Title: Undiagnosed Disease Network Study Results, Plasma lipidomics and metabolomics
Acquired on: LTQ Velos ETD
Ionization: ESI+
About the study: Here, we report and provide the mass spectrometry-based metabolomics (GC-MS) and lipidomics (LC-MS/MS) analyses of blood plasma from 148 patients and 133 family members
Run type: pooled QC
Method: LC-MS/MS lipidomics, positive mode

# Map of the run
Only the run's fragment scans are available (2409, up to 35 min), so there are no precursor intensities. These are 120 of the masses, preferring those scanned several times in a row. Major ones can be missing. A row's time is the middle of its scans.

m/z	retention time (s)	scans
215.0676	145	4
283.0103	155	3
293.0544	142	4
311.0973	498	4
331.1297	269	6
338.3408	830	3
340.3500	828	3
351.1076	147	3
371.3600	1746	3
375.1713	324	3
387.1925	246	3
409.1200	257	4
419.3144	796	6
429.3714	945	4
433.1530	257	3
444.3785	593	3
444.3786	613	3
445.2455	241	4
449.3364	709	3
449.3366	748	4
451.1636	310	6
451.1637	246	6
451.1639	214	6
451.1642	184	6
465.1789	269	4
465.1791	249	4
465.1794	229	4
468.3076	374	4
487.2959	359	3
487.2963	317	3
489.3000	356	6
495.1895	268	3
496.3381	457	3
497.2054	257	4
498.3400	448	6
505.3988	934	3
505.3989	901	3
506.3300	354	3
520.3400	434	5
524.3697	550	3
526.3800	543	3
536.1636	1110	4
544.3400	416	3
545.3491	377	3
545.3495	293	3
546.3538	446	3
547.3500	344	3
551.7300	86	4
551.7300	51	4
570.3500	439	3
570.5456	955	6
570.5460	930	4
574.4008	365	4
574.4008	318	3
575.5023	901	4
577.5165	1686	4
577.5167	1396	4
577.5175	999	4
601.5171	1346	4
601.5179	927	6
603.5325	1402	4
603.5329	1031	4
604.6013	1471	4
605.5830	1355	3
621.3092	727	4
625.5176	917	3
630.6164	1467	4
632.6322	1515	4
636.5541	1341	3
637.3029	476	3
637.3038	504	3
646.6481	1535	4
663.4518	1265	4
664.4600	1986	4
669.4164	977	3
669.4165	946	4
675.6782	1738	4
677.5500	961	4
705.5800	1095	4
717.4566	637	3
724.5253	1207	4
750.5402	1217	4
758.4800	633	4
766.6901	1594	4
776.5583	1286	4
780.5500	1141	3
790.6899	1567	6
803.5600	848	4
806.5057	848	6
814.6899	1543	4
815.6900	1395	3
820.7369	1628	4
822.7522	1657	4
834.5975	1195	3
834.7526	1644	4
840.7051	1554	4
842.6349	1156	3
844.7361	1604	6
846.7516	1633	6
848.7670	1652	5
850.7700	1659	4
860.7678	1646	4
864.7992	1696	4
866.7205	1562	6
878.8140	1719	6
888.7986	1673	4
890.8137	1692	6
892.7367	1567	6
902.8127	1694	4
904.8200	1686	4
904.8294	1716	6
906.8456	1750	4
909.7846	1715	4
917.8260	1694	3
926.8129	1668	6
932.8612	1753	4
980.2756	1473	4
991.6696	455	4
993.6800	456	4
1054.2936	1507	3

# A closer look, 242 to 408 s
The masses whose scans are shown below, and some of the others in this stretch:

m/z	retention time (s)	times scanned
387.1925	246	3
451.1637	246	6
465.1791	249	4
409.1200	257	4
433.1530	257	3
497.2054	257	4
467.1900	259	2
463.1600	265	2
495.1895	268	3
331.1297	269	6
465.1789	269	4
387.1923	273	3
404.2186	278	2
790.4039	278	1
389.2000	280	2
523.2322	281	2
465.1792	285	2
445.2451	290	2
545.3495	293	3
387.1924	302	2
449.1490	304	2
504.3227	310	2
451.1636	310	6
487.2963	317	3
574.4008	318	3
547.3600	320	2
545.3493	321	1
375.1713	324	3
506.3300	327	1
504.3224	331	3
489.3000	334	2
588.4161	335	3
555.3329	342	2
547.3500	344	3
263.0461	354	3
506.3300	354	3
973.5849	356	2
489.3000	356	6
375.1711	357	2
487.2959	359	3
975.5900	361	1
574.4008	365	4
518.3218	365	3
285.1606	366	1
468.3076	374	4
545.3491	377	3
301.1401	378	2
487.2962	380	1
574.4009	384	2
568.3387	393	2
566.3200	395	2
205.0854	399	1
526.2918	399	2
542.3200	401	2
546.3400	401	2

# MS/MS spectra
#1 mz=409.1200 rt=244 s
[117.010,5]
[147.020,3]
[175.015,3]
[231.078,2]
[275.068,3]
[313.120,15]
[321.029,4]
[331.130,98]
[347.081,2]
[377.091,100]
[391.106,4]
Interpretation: Likely metal adduct ion.

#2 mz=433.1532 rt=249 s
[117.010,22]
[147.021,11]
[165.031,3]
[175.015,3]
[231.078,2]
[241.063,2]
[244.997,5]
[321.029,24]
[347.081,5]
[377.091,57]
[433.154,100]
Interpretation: Best ion formula, uncertain: C19H31O7P2+.
Peak assignments:
433.154 precursor
377.091 C15H23O7P2+ (loss of C4H8)
347.081 C14H21O6P2+ (loss of C5H10O)
321.029 C11H15O7P2+ (loss of C8H16)
244.997 C5H11O7P2+ (loss of C14H20)
175.015 C6H8O4P+
165.031 C5H10O4P+
147.021 C5H8O3P+
Candidates for C19H30O7P2 [M+H]+, with the chance of each:
CC(C)(C)c1ccc(OP2(=O)OCC3(COP(=O)(O)C3)CO2)c(C(C)(C)C)c1 (in silico), p=0.16
none of these, p=0.84

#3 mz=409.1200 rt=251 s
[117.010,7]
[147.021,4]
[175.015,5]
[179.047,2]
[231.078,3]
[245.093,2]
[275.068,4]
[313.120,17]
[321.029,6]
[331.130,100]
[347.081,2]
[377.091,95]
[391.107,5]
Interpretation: Likely metal adduct ion.

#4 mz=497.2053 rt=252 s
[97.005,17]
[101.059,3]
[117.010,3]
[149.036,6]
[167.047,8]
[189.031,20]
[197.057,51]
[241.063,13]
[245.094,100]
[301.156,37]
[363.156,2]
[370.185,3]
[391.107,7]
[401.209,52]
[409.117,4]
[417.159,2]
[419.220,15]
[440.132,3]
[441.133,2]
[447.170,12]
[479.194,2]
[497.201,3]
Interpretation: Best ion formula, uncertain: C21H39O9P2+.
Peak assignments:
497.201 precursor
447.170 C20H33O7P2+
401.209 C20H34O6P+ (loss of CH5O3P)
301.156 C15H26O4P+ (loss of C6H13O5P)
245.094 C11H18O4P+
241.063 C11H14O4P+
197.057 C6H14O5P+
189.031 C7H10O4P+
167.047 C5H12O4P+
149.036 C5H10O3P+
97.005 CH6O3P+

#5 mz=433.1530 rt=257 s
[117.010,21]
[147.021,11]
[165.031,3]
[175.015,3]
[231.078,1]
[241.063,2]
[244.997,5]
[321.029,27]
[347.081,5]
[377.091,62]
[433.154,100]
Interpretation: Best ion formula, uncertain: C19H31O7P2+.
Peak assignments:
433.154 precursor
377.091 C15H23O7P2+ (loss of C4H8)
347.081 C14H21O6P2+ (loss of C5H10O)
321.029 C11H15O7P2+ (loss of C8H16)
244.997 C5H11O7P2+ (loss of C14H20)
175.015 C6H8O4P+
165.031 C5H10O4P+
147.021 C5H8O3P+
Candidates for C19H30O7P2 [M+H]+, with the chance of each:
CC(C)(C)c1ccc(OP2(=O)OCC3(COP(=O)(O)C3)CO2)c(C(C)(C)C)c1 (in silico), p=0.16
none of these, p=0.84

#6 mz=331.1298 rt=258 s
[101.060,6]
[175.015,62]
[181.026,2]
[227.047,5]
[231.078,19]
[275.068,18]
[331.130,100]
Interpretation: Best ion formula, uncertain: C15H24O6P+.
Peak assignments:
331.130 precursor
275.068 C11H16O6P+ (loss of C4H8)
231.078 C10H16O4P+ (loss of C5H8O2)
227.047 C10H12O4P+ (loss of C5H12O2)
175.015 C6H8O4P+ (loss of C9H16O2)
101.060 C5H9O2+
Candidates for C15H23O6P [M+H]+, with the chance of each:
CCCCOP(=O)(OCC1(CO)COC1)Oc1ccccc1 (in silico), p=0.15
none of these, p=0.85

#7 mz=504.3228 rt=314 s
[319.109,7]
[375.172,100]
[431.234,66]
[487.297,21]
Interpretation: Best ion formula, uncertain: C29H47NO4P+.
Peak assignments:
487.297 C29H44O4P+ (loss of NH3)
431.234 C25H36O4P+ (loss of C4H11N)
375.172 C21H28O4P+ (loss of C8H19N)
319.109 C17H20O4P+ (loss of C12H27N)
Candidates for C29H43O4P [M+NH4]+, with the chance of each:
CC(C)(C)c1cc2c(c(C(C)(C)C)c1)OP(=O)(O)Oc1c(cc(C(C)(C)C)cc1C(C)(C)C)C2, p=0.47
none of these, p=0.53

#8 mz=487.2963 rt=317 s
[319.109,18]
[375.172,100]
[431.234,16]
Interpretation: Tentatively CC(C)(C)c1cc2c(c(C(C)(C)C)c1)OP(=O)(O)Oc1c(cc(C(C)(C)C)cc1C(C)(C)C)C2 (C29H43O4P, [M+H]+). Likely class: Organic phosphoric acids and derivatives.
Peak assignments:
431.234 C25H36O4P+ (loss of C4H8)
375.172 C21H28O4P+ (loss of C8H16)
319.109 C17H20O4P+ (loss of C12H24)
Candidates for C29H43O4P [M+H]+, with the chance of each:
CC(C)(C)c1cc2c(c(C(C)(C)C)c1)OP(=O)(O)Oc1c(cc(C(C)(C)C)cc1C(C)(C)C)C2, p=0.54
CC(C)(C)c1ccc2c(C(C)(C)C)c1Cc1c(C(C)(C)C)ccc(c1C(C)(C)C)OP(=O)(O)O2, p=0.04
COP1(=O)Oc2c(cc(C(C)(C)C)cc2C(C)(C)C)-c2cc(C(C)(C)C)cc(C(C)(C)C)c2O1, p=0.04
CC(C)(C)c1cc2c(c(C(C)(C)C)c1)Cc1c(cc(C(C)(C)C)cc1C(C)(C)C)OP(=O)(O)O2, p=0.04
none of these, p=0.34

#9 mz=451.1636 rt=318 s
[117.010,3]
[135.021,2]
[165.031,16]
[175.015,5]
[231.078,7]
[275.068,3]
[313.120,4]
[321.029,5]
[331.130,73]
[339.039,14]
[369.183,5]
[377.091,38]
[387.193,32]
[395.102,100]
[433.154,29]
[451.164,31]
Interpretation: Neutral losses: H2O to 433.154, C4H8 to 395.102. Tentative formulas, best first: C19H33O8P2+, score 0.60. The first would be C19H32O8P2 as [M+H]+. If C19H33O8P2+: fragment formulas: 433.154 C19H31O7P2+, 395.102 C15H25O8P2+, 377.091 C15H23O7P2+, 369.183 C19H30O5P+, 339.039 C11H17O8P2+, 321.029 C11H15O7P2+, 313.120 C15H22O5P+, 231.078 C10H16O4P+, 175.015 C6H8O4P+, 165.031 C5H10O4P+. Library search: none.

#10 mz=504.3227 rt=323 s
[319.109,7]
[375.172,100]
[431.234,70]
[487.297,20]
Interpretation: Best ion formula, uncertain: C29H47NO4P+.
Peak assignments:
487.297 C29H44O4P+ (loss of NH3)
431.234 C25H36O4P+ (loss of C4H11N)
375.172 C21H28O4P+ (loss of C8H19N)
319.109 C17H20O4P+ (loss of C12H27N)
Candidates for C29H43O4P [M+NH4]+, with the chance of each:
CC(C)(C)c1cc2c(c(C(C)(C)C)c1)OP(=O)(O)Oc1c(cc(C(C)(C)C)cc1C(C)(C)C)C2, p=0.47
none of these, p=0.53

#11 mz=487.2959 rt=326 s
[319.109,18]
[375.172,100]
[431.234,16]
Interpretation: Tentatively CC(C)(C)c1cc2c(c(C(C)(C)C)c1)OP(=O)(O)Oc1c(cc(C(C)(C)C)cc1C(C)(C)C)C2 (C29H43O4P, [M+H]+).
Peak assignments:
431.234 C25H36O4P+ (loss of C4H8)
375.172 C21H28O4P+ (loss of C8H16)
319.109 C17H20O4P+ (loss of C12H24)
Candidates for C29H43O4P [M+H]+, with the chance of each:
CC(C)(C)c1cc2c(c(C(C)(C)C)c1)OP(=O)(O)Oc1c(cc(C(C)(C)C)cc1C(C)(C)C)C2, p=0.54
CC(C)(C)c1ccc2c(C(C)(C)C)c1Cc1c(C(C)(C)C)ccc(c1C(C)(C)C)OP(=O)(O)O2, p=0.04
COP1(=O)Oc2c(cc(C(C)(C)C)cc2C(C)(C)C)-c2cc(C(C)(C)C)cc(C(C)(C)C)c2O1, p=0.04
CC(C)(C)c1cc2c(c(C(C)(C)C)c1)Cc1c(cc(C(C)(C)C)cc1C(C)(C)C)OP(=O)(O)O2, p=0.04
none of these, p=0.34

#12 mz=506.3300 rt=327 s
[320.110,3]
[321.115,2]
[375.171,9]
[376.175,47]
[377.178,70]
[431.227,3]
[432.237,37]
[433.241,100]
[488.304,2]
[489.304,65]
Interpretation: Neutral losses: NH3 to 489.304. No confident formula. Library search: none.

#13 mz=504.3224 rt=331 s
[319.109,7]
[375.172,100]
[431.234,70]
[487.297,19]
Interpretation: Best ion formula, uncertain: C29H47NO4P+.
Peak assignments:
487.297 C29H44O4P+ (loss of NH3)
431.234 C25H36O4P+ (loss of C4H11N)
375.172 C21H28O4P+ (loss of C8H19N)
319.109 C17H20O4P+ (loss of C12H27N)
Candidates for C29H43O4P [M+NH4]+, with the chance of each:
CC(C)(C)c1cc2c(c(C(C)(C)C)c1)OP(=O)(O)Oc1c(cc(C(C)(C)C)cc1C(C)(C)C)C2, p=0.47
none of these, p=0.53

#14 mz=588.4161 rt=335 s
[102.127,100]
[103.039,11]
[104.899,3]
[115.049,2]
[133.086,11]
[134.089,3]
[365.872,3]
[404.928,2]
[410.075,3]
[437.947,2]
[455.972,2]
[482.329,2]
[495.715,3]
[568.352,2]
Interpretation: Low-mass fragments fit 133.086 C6H13O3+, 103.039 C4H7O3+, 102.127 C6H16N+. No confident formula. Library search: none.

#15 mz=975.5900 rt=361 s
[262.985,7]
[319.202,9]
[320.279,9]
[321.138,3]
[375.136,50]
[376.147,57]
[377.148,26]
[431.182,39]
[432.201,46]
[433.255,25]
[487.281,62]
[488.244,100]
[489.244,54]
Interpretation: Best ion formula, uncertain: C58H87O8P2+. What was isolated is the M+2 isotope of that ion.

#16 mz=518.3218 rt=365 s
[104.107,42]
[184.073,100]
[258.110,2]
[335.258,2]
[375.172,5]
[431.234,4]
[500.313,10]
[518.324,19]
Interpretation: [M+H]+ of LPC 18:3, C26H48NO7P (rule-based lipid annotation).
Peak assignments:
518.324 precursor
500.313 C26H47NO6P+ (loss of H2O)
184.073 C5H15NO4P+
104.107 C5H14NO+

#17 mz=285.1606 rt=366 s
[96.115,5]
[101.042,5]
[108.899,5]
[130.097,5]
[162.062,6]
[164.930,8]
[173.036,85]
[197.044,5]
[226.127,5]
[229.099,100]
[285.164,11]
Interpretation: Best ion formula, uncertain: C15H26O3P+.
Peak assignments:
285.164 precursor
229.099 C11H18O3P+ (loss of C4H8)
173.036 C7H10O3P+ (loss of C8H16)

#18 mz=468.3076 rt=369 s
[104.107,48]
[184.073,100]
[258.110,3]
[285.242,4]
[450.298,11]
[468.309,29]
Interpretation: [M+H]+ of LPC 14:0, C22H46NO7P (rule-based lipid annotation). Branching and the place of the chain on the backbone are not determined.
Peak assignments:
468.309 precursor
450.298 C22H45NO6P+ (loss of H2O)
285.242 C17H33O3+ (loss of C5H14NO4P)
184.073 C5H15NO4P+
104.107 C5H14NO+

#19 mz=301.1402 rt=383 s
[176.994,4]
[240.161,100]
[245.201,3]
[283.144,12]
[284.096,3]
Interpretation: The ion is C16H22NaO4+. This ion alone may not settle the call.

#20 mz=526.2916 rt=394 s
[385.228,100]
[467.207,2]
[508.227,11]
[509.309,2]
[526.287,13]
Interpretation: Best ion formula, uncertain: C27H45NO7P+. Likely class: Glycerophospholipids. This scan alone may not settle the call.

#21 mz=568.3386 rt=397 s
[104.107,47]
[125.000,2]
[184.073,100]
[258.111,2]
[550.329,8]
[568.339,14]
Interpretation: Fragments are those of a lysophosphatidylcholine. Mass fits LPC 22:6, C30H50NO7P, as [M+H]+.
Peak assignments:
568.339 precursor
550.329 C30H49NO6P+ (loss of H2O)
184.073 C5H15NO4P+
104.107 C5H14NO+

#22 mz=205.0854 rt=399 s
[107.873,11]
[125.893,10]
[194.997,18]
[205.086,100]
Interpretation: Best ion formula, uncertain: C12H13O3+.

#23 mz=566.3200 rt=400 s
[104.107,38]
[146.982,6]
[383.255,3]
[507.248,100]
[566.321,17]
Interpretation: Likely the lipid LPC 20:4 (C28H50NO7P, [M+Na]+).
Peak assignments:
566.321 precursor
507.248 C25H41NaO7P+ (loss of C3H9N)
146.982 C2H5NaO4P+
104.107 C5H14NO+

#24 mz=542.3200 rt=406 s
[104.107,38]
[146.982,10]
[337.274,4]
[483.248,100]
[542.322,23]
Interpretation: Ion C26H50NNaO7P+, likely [M+Na]+ of C26H50NO7P; structure open. Likely class: Glycerophospholipids.
Peak assignments:
542.322 precursor
483.248 C23H41NaO7P+ (loss of C3H9N)
146.982 C2H5NaO4P+
104.107 C5H14NO+

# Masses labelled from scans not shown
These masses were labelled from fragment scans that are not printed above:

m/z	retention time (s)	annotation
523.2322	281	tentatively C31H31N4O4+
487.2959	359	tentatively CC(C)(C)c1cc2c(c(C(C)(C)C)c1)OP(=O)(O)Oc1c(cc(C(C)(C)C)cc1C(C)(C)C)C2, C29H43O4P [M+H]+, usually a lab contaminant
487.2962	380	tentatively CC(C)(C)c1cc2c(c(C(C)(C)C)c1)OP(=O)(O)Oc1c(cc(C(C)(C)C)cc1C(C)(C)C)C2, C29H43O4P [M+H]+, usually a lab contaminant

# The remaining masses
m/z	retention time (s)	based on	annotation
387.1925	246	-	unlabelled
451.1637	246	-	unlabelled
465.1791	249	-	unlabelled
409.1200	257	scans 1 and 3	probably a metal adduct ion
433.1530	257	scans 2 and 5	tentatively C19H31O7P2+
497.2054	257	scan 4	tentatively C21H39O9P2+
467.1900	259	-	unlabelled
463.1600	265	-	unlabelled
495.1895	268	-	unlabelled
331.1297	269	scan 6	tentatively C15H24O6P+
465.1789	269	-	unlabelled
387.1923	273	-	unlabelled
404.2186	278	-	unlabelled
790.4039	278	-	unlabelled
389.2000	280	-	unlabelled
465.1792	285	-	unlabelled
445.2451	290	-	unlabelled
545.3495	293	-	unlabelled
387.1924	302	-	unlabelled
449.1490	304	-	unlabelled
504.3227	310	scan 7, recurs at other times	tentatively C29H47NO4P+ (perhaps background, or a peak's tail)
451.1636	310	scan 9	unlabelled
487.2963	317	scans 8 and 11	tentatively CC(C)(C)c1cc2c(c(C(C)(C)C)c1)OP(=O)(O)Oc1c(cc(C(C)(C)C)cc1C(C)(C)C)C2, C29H43O4P [M+H]+, usually a lab contaminant
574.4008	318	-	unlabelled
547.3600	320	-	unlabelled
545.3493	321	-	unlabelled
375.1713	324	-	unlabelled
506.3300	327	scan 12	unlabelled
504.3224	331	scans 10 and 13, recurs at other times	tentatively C29H47NO4P+ (perhaps background, or a peak's tail)
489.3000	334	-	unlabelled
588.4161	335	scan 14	unlabelled
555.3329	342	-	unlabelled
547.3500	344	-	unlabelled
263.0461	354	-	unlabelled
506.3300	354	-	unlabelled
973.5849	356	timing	probably [2M+H]+ of the molecule that gives 487.2959 (C29H43O4P), usually a lab contaminant
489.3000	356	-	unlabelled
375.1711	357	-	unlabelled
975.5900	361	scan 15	perhaps an isotope peak of C58H87O8P2+
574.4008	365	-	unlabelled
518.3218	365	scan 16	LPC 18:3, C26H48NO7P [M+H]+
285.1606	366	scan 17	tentatively C15H26O3P+
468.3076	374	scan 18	LPC 14:0, C22H46NO7P [M+H]+
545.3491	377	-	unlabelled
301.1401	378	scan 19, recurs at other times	probably C16H22NaO4+ (perhaps background, or a peak's tail)
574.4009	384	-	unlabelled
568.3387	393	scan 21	LPC 22:6, C30H50NO7P [M+H]+
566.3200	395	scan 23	likely LPC 20:4, C28H50NO7P [M+Na]+
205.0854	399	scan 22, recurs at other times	tentatively C12H13O3+ (perhaps background, or a peak's tail)
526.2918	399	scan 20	tentatively C27H45NO7P+
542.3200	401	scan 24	probably C26H50NO7P [M+Na]+
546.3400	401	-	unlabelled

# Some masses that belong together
- At 359 s, 2 masses probably come from one molecule, tentatively CC(C)(C)c1cc2c(c(C(C)(C)C)c1)OP(=O)(O)Oc1c(cc(C(C)(C)C)cc1C(C)(C)C)C2 (C29H43O4P), usually a lab contaminant: 487.2959 [M+H]+ and 973.5849 [2M+H]+.